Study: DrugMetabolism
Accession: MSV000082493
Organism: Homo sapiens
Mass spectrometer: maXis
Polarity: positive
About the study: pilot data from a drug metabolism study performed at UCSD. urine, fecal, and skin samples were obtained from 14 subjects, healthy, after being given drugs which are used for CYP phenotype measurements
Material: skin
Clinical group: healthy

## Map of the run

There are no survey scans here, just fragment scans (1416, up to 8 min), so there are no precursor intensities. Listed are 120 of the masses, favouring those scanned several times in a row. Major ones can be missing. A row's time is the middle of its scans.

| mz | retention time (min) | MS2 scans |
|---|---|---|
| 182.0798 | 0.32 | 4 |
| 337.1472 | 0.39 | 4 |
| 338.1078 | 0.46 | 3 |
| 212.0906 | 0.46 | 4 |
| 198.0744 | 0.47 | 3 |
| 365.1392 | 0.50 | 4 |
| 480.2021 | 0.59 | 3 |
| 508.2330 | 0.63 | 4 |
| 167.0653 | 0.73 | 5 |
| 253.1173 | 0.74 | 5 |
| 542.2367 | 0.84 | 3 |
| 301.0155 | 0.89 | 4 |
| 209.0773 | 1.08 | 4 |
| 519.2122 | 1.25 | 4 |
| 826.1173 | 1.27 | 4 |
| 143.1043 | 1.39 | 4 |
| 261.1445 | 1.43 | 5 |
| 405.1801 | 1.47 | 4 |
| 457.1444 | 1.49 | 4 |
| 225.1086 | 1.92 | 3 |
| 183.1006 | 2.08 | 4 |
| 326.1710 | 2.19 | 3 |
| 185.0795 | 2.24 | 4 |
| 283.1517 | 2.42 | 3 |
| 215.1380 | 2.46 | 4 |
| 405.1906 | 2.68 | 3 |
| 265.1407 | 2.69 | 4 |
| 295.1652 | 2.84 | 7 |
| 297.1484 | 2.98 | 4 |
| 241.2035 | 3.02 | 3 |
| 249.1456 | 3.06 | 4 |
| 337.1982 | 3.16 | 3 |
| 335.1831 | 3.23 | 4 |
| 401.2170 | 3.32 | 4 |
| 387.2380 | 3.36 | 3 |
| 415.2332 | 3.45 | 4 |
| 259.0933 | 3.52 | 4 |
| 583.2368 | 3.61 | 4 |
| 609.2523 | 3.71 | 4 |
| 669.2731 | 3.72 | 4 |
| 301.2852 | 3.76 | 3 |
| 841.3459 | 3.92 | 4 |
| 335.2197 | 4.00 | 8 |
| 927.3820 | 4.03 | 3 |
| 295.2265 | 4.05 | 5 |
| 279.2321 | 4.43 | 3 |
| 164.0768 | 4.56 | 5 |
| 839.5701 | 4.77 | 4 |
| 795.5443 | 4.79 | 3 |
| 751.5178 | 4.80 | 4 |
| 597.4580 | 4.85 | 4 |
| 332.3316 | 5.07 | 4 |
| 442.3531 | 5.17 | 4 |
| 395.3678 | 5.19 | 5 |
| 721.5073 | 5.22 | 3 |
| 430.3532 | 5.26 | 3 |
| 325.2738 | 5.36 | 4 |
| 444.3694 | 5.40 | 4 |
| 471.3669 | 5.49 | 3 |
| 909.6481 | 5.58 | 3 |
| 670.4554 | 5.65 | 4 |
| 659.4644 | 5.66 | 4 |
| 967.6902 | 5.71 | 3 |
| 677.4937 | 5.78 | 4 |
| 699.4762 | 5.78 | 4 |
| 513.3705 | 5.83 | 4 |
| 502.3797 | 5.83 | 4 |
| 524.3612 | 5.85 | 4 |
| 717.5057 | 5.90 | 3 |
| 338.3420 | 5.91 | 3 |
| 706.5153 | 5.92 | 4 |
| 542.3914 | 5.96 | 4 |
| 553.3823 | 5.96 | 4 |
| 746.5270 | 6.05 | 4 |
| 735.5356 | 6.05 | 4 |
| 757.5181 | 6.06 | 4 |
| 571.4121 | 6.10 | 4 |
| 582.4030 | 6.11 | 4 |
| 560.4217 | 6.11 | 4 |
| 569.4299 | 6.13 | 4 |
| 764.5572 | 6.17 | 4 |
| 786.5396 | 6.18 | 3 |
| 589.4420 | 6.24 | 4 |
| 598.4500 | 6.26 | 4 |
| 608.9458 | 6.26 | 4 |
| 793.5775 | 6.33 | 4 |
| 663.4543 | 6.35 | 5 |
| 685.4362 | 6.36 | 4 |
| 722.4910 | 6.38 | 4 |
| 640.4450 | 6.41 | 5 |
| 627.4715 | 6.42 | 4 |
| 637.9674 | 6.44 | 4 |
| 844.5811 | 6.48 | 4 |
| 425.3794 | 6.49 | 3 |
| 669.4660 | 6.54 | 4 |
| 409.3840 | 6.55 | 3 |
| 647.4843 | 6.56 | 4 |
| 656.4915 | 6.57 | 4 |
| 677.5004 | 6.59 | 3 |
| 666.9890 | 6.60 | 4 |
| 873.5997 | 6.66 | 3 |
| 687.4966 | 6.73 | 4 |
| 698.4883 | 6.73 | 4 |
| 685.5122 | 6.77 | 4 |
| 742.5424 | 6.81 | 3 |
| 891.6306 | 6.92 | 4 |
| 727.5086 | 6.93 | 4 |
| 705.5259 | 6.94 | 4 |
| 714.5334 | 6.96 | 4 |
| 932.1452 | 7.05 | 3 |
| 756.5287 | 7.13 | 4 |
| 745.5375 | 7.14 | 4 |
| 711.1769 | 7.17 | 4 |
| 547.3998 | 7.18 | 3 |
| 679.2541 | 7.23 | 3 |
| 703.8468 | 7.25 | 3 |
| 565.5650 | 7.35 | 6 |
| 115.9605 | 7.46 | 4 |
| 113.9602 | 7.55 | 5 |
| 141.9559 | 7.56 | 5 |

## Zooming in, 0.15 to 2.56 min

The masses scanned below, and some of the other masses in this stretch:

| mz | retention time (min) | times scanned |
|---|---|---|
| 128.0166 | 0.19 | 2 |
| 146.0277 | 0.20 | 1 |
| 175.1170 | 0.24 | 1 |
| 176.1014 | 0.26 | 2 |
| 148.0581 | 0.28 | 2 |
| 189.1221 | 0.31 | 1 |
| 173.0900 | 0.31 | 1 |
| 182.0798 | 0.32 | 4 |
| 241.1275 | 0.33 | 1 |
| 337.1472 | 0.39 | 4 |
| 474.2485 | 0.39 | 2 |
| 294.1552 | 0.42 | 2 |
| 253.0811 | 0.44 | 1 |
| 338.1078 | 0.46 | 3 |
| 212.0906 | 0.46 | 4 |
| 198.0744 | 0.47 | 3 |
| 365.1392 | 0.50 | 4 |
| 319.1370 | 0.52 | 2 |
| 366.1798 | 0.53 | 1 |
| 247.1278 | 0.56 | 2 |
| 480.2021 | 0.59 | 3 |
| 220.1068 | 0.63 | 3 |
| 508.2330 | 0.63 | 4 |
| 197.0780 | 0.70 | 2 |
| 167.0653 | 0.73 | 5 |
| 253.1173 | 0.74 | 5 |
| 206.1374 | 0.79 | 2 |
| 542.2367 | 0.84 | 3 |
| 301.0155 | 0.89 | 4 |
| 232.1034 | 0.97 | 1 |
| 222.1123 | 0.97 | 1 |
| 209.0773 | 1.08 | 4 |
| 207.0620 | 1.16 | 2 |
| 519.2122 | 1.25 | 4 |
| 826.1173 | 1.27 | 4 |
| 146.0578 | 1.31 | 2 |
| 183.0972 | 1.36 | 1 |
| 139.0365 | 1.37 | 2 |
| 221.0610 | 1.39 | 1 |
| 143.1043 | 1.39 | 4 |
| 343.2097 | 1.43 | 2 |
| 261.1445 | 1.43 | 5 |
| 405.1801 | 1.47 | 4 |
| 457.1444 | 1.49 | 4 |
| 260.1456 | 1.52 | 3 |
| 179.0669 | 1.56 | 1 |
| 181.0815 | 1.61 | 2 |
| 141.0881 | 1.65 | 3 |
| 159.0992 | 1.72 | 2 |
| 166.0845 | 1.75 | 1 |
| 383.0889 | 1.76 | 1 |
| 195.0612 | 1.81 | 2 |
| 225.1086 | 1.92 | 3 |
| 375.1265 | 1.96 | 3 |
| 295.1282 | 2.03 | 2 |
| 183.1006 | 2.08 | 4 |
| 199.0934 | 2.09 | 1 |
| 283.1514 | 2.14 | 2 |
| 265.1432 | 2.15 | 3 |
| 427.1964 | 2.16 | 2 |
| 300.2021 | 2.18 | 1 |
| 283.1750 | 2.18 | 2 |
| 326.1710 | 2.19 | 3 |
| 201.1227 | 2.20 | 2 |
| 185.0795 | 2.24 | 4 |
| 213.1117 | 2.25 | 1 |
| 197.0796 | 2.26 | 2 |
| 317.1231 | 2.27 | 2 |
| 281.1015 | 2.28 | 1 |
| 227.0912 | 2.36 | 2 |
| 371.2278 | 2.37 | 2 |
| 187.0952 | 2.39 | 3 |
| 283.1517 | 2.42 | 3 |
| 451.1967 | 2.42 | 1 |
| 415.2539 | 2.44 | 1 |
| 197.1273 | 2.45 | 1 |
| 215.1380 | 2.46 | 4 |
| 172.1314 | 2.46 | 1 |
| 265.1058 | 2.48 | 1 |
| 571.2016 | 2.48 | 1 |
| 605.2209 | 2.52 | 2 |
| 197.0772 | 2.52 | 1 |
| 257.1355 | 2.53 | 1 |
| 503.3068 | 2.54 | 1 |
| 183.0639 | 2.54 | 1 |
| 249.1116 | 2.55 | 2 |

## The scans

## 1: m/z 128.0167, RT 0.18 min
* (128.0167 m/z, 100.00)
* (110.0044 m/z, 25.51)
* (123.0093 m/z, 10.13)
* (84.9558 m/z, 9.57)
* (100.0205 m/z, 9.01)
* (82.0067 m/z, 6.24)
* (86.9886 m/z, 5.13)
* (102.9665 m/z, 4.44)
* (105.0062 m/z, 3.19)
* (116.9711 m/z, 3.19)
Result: Losses from the precursor: CO to 100.0205. Composition C5H6NOS+; not identified further. A better scan would help confirm this.

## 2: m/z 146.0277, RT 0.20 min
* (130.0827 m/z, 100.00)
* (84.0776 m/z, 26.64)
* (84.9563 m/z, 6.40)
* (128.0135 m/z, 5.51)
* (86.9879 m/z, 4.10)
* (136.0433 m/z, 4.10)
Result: Reads as inorganic or metal-containing ion. A better scan would help confirm this. Estimated probability 0.74.

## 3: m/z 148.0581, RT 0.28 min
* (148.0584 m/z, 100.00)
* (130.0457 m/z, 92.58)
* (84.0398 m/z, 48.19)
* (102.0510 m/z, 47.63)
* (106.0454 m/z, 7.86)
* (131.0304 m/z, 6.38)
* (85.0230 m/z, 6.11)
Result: Composition C3H11NNaO4+; not identified further. Another ion of the same compound would help confirm this.

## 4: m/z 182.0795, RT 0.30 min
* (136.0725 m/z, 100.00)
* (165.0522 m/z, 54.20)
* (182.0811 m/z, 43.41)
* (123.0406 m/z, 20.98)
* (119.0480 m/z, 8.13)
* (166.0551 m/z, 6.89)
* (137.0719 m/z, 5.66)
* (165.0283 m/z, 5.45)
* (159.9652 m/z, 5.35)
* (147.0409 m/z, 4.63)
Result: Losses from the precursor: NH3 to 165.0522, CH2O2 to 136.0725. Composition C9H12NO3+; not identified further. A better scan would help confirm this.

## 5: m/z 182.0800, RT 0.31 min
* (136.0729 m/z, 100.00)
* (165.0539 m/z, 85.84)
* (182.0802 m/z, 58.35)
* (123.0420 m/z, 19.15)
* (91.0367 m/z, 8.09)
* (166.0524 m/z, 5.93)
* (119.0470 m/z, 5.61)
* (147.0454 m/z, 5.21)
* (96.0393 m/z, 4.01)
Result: Losses from the precursor: NH3 to 165.0539, CH2O2 to 136.0729. Composition C9H12NO3+; not identified further. A better scan would help confirm this. Estimated probability 0.98.

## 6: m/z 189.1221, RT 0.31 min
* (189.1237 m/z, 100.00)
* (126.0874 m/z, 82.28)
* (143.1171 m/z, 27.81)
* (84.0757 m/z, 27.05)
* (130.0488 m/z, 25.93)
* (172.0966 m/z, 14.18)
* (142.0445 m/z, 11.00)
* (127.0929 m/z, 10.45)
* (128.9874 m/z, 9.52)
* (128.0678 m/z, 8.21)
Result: Losses from the precursor: CH2O2 to 143.1171, C3H9N to 130.0488. Ion C8H17N2O3+, likely [M+H]+ of C8H16N2O3; structure open.

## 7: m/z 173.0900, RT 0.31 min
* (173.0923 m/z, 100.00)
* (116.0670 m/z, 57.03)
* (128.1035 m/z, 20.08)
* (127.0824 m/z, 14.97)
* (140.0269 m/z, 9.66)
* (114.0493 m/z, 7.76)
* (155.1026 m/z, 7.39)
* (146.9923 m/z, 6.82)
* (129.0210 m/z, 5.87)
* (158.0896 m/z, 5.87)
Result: Best ion formula, uncertain: C7H13N2O3+. A better scan would help confirm this.

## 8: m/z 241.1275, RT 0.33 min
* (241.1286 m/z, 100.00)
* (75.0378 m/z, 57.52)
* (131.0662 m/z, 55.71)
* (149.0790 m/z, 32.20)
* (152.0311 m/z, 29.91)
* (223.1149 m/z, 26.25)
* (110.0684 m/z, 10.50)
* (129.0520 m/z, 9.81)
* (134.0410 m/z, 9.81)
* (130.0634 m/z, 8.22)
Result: Losses from the precursor: H2O to 223.1149. Best ion formula, uncertain: C9H21O7+.

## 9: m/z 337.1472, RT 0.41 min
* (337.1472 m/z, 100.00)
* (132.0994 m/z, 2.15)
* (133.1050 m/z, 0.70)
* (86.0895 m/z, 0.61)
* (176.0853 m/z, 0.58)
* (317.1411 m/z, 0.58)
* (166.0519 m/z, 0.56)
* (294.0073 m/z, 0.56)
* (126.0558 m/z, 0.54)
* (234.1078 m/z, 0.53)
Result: Losses from the precursor: HF to 317.1411. Fragments with one fitting formula: 126.0558 C6H8NO2+.

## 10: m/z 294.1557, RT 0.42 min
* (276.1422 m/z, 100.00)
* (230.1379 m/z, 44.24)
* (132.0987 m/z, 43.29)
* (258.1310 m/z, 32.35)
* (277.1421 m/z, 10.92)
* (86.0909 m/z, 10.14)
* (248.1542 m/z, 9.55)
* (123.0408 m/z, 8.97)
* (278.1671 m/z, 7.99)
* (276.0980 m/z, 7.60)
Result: Losses from the precursor: H2O to 276.1422, CH2O2 + H2O to 230.1379. Ion C12H24NO7+, likely [M+H]+ of C12H23NO7; structure open. Estimated probability 0.82.

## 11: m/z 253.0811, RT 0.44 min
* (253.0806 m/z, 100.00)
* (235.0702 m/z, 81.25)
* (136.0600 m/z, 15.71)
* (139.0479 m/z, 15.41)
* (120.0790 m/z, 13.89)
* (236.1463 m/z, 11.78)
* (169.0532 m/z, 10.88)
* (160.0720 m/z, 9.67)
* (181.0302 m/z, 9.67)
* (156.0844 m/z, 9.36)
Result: Losses from the precursor: H2O to 235.0702. Tentative formulas, best first: C11H13N2O5+, score 0.90. Top candidate: [M+H]+ of C11H12N2O5.

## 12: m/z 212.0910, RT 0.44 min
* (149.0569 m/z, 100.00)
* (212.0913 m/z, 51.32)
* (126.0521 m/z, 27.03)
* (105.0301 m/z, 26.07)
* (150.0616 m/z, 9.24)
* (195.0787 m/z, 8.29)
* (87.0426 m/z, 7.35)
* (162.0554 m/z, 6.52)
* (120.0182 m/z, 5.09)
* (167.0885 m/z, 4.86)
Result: Best ion formula, uncertain: C10H14NO4+. Some main peaks are unassigned, so the spectrum may be mixed.

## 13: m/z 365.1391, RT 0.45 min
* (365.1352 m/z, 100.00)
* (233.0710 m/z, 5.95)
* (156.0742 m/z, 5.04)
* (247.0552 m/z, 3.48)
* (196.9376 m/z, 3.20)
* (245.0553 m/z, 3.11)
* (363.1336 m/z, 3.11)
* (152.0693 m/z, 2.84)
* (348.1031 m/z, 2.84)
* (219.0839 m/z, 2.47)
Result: Composition C20H22NaO5+; not identified further. Another ion of the same compound would help confirm this.

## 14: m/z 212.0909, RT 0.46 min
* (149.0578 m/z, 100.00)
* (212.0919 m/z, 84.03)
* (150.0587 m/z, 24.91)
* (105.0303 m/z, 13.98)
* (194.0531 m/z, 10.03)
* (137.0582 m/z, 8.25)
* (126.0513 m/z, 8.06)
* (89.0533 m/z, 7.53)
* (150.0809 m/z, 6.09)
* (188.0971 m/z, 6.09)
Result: Ion C10H14NO4+, likely [M+NH4]+ of C10H10O4; structure open. Estimated probability 0.73.
Ranked candidates for C10H10O4 [M+NH4]+: 0.19 2-formyloxyethyl benzoate, O=COCCOC(=O)c1ccccc1 (in silico); 0.81 something else

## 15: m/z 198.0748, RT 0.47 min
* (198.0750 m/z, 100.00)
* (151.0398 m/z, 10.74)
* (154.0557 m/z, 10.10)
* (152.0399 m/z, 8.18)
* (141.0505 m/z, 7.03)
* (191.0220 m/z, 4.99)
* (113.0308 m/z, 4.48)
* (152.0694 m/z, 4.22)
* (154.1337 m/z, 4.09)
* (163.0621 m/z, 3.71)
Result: Losses from the precursor: CH2O2 to 152.0694. Composition C9H12NO4+; not identified further. A better scan would help confirm this.

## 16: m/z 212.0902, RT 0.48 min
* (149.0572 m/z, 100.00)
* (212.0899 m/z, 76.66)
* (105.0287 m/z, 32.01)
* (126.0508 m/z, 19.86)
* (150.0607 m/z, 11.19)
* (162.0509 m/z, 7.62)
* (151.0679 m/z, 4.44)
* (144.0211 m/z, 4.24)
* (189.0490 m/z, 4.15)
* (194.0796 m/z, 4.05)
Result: Ion C10H14NO4+, likely [M+NH4]+ of C10H10O4; structure open. Some main peaks are unassigned, so the spectrum may be mixed.

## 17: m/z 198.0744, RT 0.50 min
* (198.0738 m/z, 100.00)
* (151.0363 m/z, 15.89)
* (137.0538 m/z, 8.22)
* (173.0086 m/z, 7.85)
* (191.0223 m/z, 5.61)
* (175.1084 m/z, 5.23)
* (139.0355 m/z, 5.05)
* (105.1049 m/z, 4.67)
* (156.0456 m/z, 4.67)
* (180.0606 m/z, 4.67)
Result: Composition C9H12NO4+; not identified further. A better scan would help confirm this.

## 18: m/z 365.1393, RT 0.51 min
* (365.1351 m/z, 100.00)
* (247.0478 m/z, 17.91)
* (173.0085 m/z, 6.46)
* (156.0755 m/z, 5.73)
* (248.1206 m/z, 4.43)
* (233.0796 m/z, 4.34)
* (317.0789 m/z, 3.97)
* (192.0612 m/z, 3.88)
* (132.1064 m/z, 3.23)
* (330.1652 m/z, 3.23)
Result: Best ion formula, uncertain: C20H22NaO5+. Another ion of the same compound would help confirm this.

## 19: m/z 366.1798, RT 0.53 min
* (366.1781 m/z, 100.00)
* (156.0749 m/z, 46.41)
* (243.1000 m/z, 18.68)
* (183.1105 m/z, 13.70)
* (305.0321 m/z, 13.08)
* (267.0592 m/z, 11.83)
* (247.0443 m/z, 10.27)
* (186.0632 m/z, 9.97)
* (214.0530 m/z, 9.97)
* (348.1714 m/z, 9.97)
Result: Best ion formula, uncertain: C16H24N5O5+. A better scan would help confirm this.

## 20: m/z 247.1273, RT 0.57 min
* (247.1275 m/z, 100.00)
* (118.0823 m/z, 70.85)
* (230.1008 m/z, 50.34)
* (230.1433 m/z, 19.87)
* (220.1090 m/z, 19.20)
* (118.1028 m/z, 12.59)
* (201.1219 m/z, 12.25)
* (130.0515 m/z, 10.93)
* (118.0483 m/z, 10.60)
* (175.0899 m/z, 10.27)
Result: Losses from the precursor: NH3 to 230.1008, CH2O2 to 201.1219. Composition C10H19N2O5+; not identified further. A better scan would help confirm this.

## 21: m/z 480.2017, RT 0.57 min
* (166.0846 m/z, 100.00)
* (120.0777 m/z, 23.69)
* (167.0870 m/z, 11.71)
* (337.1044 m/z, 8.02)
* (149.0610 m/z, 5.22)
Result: Tentative formulas, best first: C22H35NNaO7S+, score 0.09.

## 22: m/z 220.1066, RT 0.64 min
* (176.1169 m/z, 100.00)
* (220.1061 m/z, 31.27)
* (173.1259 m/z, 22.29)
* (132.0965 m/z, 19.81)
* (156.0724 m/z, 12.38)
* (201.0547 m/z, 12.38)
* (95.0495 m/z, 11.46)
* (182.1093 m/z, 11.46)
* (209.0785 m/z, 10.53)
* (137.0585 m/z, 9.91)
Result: Losses from the precursor: CO2 to 176.1169. Tentative formulas, best first: C11H14N3O2+, score 0.13.

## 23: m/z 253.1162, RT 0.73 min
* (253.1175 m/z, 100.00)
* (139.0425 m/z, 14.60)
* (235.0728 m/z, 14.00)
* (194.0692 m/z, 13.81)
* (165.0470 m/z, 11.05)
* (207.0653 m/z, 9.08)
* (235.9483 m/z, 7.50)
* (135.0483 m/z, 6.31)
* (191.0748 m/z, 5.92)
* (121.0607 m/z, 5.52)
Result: Best ion formula, uncertain: C12H17N2O4+. A better scan would help confirm this.

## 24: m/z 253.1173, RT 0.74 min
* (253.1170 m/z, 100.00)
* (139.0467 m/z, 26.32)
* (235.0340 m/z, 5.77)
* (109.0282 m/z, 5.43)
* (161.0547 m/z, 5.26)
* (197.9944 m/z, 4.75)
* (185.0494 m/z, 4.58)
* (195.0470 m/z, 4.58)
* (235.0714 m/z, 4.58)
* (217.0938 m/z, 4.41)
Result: Losses from the precursor: 2 H2O to 217.0938. Best ion formula, uncertain: C12H17N2O4+. A better scan would help confirm this.

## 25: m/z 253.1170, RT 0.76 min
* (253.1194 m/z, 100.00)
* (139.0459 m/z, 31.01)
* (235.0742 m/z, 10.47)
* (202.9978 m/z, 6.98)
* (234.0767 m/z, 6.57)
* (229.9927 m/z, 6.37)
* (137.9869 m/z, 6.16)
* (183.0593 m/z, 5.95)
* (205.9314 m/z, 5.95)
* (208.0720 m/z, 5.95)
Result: Best ion formula, uncertain: C12H17N2O4+. A better scan would help confirm this.

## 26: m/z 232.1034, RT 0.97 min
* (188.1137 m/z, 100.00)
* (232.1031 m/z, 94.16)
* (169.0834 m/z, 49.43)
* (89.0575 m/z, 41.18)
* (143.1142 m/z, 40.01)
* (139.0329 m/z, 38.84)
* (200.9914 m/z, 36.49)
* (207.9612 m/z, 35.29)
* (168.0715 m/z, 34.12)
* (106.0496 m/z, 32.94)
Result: Losses from the precursor: CO2 to 188.1137.

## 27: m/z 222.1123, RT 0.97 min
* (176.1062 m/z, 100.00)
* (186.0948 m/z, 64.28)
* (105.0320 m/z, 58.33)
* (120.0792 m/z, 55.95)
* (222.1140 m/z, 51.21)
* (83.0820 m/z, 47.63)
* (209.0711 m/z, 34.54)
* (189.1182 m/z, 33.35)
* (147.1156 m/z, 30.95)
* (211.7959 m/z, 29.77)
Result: Losses from the precursor: CH2O2 to 176.1062. Ion C12H16NO3+, likely [M+H]+ of C12H15NO3; structure open.

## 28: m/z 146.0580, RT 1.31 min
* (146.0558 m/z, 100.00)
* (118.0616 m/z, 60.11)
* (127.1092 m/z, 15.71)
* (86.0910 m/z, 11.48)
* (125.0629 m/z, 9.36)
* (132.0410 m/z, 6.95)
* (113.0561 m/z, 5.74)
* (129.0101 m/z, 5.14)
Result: Losses from the precursor: CO to 118.0616. Ion C7H9NNaO+, likely [M+Na]+ of C7H9NO; structure open. A better scan would help confirm this. Estimated probability 0.71.
Ranked candidates for C7H9NO [M+Na]+: 0.28 2-Acetyl-1-methylpyrrole, CC(=O)c1cccn1C; 0.07 4-(Methylamino)phenol, CNc1ccc(O)cc1; 0.65 something else

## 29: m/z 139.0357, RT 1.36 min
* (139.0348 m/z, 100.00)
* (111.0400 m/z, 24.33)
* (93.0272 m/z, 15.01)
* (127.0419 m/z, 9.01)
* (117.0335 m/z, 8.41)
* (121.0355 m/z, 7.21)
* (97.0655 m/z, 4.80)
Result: Losses from the precursor: CO to 111.0400. Composition C5H8NaO3+; not identified further. A better scan would help confirm this.

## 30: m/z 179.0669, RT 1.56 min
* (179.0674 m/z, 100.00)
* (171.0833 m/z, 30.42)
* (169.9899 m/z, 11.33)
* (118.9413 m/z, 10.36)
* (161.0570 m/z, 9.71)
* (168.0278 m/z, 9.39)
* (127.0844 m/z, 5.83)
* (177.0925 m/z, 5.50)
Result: Losses from the precursor: H2O to 161.0570. Best ion formula, uncertain: C8H12NaO3+. Another ion of the same compound would help confirm this.

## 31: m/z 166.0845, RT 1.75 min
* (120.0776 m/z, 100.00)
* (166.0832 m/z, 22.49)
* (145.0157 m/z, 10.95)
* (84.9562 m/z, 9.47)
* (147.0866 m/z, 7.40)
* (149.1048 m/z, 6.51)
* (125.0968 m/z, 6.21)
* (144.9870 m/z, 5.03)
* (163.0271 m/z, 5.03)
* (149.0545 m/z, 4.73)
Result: Losses from the precursor: CH2O2 to 120.0776.

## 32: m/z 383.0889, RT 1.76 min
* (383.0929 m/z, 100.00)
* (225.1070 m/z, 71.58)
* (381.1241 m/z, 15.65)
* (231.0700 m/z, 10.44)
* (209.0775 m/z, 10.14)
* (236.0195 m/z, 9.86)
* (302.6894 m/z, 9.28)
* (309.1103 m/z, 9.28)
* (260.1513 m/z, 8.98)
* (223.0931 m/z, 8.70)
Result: Tentative formulas, best first: C16H19N2O7S+, score 0.08.

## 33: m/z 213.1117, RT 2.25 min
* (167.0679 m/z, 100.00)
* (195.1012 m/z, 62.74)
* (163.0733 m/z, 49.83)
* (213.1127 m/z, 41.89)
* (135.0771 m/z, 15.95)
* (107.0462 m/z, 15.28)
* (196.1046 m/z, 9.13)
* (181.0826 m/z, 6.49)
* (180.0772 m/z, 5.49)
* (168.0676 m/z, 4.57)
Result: Losses from the precursor: H2O to 195.1012, C2H6O to 167.0679. Tentatively 4-(3-hydroxypropyl)-2,6-dimethoxyphenol, COc1cc(CCCO)cc(OC)c1O (C11H16O4, [M+H]+). A better scan would help confirm this. Estimated probability 0.53.
Ranked candidates for C11H16O4 [M+H]+: 0.53 4-(3-hydroxypropyl)-2,6-dimethoxyphenol, COc1cc(CCCO)cc(OC)c1O; 0.47 something else

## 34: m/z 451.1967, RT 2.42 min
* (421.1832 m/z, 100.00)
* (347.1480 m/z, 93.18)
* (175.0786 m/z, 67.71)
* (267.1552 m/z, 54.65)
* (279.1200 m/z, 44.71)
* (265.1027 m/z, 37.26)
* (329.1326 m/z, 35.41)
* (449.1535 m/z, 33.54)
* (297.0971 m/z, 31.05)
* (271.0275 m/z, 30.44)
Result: Losses from the precursor: CH2O to 421.1832.

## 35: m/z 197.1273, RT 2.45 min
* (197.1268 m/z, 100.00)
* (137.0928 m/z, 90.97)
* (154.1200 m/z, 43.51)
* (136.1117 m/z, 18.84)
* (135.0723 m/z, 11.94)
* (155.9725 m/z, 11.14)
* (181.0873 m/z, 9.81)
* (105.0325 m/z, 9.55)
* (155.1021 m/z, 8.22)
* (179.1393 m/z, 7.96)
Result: Losses from the precursor: HNCO to 154.1200. Best ion formula, uncertain: C10H17N2O2+. Another ion of the same compound would help confirm this. Some main peaks are unassigned, so the spectrum may be mixed.

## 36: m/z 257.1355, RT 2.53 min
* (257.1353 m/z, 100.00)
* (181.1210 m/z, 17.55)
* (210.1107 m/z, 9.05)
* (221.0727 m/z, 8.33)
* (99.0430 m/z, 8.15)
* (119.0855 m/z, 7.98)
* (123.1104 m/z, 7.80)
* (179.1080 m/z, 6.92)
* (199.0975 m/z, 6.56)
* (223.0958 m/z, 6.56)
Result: Fragments with one fitting formula: 119.0855 C9H11+.

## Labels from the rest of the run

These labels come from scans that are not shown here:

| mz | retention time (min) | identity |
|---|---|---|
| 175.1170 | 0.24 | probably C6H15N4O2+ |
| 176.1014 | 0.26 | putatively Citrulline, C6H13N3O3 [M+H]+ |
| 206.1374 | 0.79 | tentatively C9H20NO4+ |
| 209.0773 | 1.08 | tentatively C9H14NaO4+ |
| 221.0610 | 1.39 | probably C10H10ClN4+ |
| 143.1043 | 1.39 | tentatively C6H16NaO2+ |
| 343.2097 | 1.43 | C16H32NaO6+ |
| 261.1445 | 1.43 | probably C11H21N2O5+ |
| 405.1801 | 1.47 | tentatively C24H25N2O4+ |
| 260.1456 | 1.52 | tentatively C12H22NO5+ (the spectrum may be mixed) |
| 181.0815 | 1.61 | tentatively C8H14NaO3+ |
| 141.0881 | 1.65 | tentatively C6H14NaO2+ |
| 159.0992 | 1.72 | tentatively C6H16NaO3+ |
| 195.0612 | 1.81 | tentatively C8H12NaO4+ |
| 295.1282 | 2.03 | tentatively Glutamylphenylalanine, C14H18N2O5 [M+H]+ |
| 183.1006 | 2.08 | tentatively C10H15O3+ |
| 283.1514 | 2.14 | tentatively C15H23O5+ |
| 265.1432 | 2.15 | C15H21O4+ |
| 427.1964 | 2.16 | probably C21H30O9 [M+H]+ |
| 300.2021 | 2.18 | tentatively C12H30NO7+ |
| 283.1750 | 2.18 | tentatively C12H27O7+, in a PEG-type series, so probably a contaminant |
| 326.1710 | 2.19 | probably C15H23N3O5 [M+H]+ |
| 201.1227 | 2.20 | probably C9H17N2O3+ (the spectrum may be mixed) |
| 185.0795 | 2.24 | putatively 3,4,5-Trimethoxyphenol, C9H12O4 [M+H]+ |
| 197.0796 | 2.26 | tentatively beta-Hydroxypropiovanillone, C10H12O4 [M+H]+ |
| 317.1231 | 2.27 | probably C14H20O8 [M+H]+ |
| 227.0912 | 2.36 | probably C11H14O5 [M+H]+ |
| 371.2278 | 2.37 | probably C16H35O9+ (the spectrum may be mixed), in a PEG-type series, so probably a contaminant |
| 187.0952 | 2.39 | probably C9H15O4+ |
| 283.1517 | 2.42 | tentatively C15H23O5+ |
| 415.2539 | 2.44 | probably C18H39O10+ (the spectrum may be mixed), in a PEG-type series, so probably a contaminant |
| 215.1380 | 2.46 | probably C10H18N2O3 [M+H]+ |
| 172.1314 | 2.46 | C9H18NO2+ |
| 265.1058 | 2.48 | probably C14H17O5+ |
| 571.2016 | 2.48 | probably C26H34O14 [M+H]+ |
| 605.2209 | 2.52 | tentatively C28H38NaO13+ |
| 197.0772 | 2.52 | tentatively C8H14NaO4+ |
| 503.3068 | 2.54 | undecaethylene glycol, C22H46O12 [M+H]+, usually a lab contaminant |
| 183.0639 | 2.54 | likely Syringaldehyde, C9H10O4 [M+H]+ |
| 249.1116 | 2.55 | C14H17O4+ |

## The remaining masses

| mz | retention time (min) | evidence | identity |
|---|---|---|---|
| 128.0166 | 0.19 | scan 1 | probably C5H6NOS+ |
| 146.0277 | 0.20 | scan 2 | probably an inorganic or metal-containing ion |
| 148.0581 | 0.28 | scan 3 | probably C3H11NNaO4+ |
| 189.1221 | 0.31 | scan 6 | probably C8H16N2O3 [M+H]+ |
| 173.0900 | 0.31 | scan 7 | tentatively C7H13N2O3+ |
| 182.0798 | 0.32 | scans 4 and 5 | probably C9H12NO3+ |
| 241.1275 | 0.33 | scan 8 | tentatively C9H21O7+ |
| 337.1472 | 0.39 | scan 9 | unknown |
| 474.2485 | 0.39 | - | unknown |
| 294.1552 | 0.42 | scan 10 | probably C12H23NO7 [M+H]+ |
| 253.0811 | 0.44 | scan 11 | unknown |
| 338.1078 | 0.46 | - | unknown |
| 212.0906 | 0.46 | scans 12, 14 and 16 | probably C10H10O4 [M+NH4]+ |
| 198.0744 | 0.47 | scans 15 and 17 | probably C9H12NO4+ |
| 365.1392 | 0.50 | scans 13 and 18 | probably C20H22NaO5+ |
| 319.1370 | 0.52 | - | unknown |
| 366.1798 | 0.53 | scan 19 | tentatively C16H24N5O5+ |
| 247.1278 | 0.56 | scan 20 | probably C10H19N2O5+ |
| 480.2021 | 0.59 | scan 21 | unknown |
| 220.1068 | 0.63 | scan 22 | unknown |
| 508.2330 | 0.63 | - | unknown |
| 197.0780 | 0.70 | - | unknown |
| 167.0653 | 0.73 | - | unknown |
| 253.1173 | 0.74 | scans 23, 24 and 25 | tentatively C12H17N2O4+ |
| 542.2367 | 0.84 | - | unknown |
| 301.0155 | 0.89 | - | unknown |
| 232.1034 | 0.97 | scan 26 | unknown |
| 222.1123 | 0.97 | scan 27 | probably C12H15NO3 [M+H]+ |
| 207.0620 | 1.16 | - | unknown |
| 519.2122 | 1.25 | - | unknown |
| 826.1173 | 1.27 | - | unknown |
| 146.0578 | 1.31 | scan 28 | probably C7H9NO [M+Na]+ |
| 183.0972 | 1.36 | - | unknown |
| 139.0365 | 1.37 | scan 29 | probably C5H8NaO3+ |
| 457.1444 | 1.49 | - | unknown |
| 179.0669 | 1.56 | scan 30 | tentatively C8H12NaO3+ |
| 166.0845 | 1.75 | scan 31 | unknown |
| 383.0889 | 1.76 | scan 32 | unknown |
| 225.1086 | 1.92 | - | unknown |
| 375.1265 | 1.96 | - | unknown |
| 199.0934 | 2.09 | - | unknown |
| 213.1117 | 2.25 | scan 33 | tentatively 4-(3-hydroxypropyl)-2,6-dimethoxyphenol, C11H16O4 [M+H]+ |
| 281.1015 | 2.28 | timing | probably [M+H-2H2O]+ of the molecule that gives 317.1231 (C14H20O8) |
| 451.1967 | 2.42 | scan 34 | unknown |
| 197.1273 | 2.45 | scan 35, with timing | probably [M+H-H2O]+ of the molecule that gives 215.1380 (C10H18N2O3) |
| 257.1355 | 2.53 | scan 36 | unknown |

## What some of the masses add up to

- At 2.27 min, 2 masses probably come from one molecule, C14H20O8: 317.1231 [M+H]+ and 281.1015 [M+H-2H2O]+.
- At 2.46 min, 2 masses probably come from one molecule, C10H18N2O3: 215.1380 [M+H]+ and 197.1273 [M+H-H2O]+.